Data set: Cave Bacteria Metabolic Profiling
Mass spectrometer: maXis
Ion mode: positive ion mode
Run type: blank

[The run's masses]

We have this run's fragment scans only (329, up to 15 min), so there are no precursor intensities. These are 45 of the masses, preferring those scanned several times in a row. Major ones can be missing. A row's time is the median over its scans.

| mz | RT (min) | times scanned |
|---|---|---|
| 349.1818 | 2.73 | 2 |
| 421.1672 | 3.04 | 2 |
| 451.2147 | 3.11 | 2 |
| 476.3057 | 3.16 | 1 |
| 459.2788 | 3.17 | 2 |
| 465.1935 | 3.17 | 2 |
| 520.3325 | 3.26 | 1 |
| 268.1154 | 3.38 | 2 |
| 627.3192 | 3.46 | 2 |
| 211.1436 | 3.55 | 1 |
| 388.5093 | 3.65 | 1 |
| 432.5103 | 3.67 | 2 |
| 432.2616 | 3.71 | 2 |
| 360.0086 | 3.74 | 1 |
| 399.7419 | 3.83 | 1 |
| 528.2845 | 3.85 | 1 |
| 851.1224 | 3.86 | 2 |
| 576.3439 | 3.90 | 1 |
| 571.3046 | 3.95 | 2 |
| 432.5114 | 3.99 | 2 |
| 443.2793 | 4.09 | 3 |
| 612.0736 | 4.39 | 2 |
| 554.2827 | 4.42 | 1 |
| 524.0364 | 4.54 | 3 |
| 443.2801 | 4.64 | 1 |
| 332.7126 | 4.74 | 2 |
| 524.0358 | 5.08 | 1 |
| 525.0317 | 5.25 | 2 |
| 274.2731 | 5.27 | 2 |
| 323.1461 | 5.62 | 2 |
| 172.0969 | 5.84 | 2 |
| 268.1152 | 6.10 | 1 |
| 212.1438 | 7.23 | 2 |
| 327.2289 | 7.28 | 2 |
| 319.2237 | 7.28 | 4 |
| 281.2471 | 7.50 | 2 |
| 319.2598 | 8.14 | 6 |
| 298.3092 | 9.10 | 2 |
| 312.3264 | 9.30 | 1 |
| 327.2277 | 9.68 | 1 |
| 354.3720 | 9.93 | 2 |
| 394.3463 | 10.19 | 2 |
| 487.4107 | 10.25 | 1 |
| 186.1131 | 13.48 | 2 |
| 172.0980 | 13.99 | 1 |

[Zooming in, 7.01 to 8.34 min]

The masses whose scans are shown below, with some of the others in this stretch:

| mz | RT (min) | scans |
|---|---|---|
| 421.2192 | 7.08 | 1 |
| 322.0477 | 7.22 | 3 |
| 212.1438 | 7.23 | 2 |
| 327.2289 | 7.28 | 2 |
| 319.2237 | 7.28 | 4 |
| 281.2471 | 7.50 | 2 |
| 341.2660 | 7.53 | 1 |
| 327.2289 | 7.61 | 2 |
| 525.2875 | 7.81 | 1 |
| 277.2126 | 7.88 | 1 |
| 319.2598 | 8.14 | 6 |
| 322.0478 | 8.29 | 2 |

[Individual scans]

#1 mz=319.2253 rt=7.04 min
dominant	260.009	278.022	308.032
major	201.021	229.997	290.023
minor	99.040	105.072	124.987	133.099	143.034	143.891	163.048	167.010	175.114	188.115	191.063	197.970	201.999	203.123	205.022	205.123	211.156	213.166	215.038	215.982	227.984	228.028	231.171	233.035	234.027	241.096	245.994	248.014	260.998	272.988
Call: Ion formula probably C18H32NaO3+. This ion alone may not settle the call. Much of the strong signal is not assigned to this ion.

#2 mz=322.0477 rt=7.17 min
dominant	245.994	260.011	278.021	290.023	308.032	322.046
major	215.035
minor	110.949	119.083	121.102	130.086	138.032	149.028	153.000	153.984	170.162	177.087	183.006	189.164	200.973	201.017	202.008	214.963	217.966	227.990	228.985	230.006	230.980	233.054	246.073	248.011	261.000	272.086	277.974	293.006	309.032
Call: Formula candidates: C13H12N3O5S+ 0.14. Mass differences fit CH4O to 290.023. Fragments with one fitting formula: 121.102 C9H13+.

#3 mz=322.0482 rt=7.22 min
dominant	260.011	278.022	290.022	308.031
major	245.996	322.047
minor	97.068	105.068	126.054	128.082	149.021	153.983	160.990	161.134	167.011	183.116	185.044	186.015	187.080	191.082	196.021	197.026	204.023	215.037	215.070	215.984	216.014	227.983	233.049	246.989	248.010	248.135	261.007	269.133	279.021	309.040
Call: Formula candidates: C13H12N3O5S+ 0.53. The first would be C13H11N3O5S as [M+H]+. If C13H12N3O5S+: fragments: 308.031 C12H10N3O5S+, 290.022 C12H8N3O4S+, 278.022 C11H8N3O4S+, 260.011 C11H6N3O3S+, 248.010 C10H6N3O3S+, 216.014 C11H6NO2S+, 204.023 C9H6N3OS+, 191.082 C10H11N2O2+, 186.015 C5H4N3O5+, 167.011 C3H7N2O4S+, 160.990 C5H5O4S+, 126.054 C6H8NO2+. Mass differences fit CH4O to 290.022.

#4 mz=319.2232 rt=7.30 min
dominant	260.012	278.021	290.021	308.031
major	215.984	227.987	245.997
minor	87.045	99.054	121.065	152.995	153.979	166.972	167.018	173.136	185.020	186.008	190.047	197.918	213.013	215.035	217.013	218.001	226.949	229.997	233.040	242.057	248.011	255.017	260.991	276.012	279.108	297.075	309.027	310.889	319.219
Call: Ion formula probably C18H32NaO3+. This ion alone may not settle the call. Much of the strong signal is not assigned to this ion.

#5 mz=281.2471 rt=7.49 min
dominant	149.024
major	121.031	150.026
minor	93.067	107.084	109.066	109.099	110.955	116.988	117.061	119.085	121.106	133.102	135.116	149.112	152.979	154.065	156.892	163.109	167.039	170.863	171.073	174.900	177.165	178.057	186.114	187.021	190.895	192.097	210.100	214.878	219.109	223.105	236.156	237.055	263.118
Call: Ion formula probably C18H33O2+. This scan alone may not settle the call. Much of the strong signal is not assigned to this ion.

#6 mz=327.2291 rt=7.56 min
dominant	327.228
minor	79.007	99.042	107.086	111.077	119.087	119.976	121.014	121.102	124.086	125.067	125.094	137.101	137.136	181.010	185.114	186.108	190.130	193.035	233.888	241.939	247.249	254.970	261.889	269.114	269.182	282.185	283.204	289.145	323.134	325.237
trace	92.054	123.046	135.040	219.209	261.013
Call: Ion formula probably C20H32NaO2+. This ion alone may not settle the call.

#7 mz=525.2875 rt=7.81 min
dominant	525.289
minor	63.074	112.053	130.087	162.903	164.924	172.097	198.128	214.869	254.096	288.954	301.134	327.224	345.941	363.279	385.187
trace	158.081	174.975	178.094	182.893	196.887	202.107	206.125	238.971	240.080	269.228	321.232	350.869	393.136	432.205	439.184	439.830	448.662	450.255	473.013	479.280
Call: Mass differences fit CH2O2 to 479.280, C2H5NO2 to 450.255.

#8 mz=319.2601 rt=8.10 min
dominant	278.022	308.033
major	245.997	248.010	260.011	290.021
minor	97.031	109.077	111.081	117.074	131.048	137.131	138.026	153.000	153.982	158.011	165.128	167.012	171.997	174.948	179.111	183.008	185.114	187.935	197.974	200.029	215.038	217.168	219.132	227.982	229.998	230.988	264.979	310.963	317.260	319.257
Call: Fragments with one fitting formula: 109.077 C6H9N2+.

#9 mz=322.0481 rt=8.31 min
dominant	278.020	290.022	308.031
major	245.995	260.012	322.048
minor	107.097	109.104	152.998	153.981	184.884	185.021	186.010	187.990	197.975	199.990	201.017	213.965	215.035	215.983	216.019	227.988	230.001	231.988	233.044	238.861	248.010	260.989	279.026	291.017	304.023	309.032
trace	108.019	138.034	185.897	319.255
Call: Formula candidates: C13H12N3O5S+ 0.49. Mass differences fit CH4O to 290.022.

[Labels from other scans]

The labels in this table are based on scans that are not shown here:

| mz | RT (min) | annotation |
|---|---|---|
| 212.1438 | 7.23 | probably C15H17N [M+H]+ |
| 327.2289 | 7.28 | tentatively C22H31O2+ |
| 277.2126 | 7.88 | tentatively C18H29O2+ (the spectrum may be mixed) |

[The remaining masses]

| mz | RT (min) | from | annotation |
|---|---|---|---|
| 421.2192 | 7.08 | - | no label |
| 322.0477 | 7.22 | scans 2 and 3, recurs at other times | no label (perhaps background, or a peak's tail) |
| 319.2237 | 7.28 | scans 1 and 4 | tentatively C18H32NaO3+ (the spectrum may be mixed) |
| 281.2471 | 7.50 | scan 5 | tentatively C18H33O2+ (the spectrum may be mixed) |
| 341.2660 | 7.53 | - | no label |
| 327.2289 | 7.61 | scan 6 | tentatively C20H32NaO2+ |
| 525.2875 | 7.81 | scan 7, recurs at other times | no label (perhaps background, or a peak's tail) |
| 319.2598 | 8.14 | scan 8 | no label |
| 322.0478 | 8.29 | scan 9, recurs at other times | no label (perhaps background, or a peak's tail) |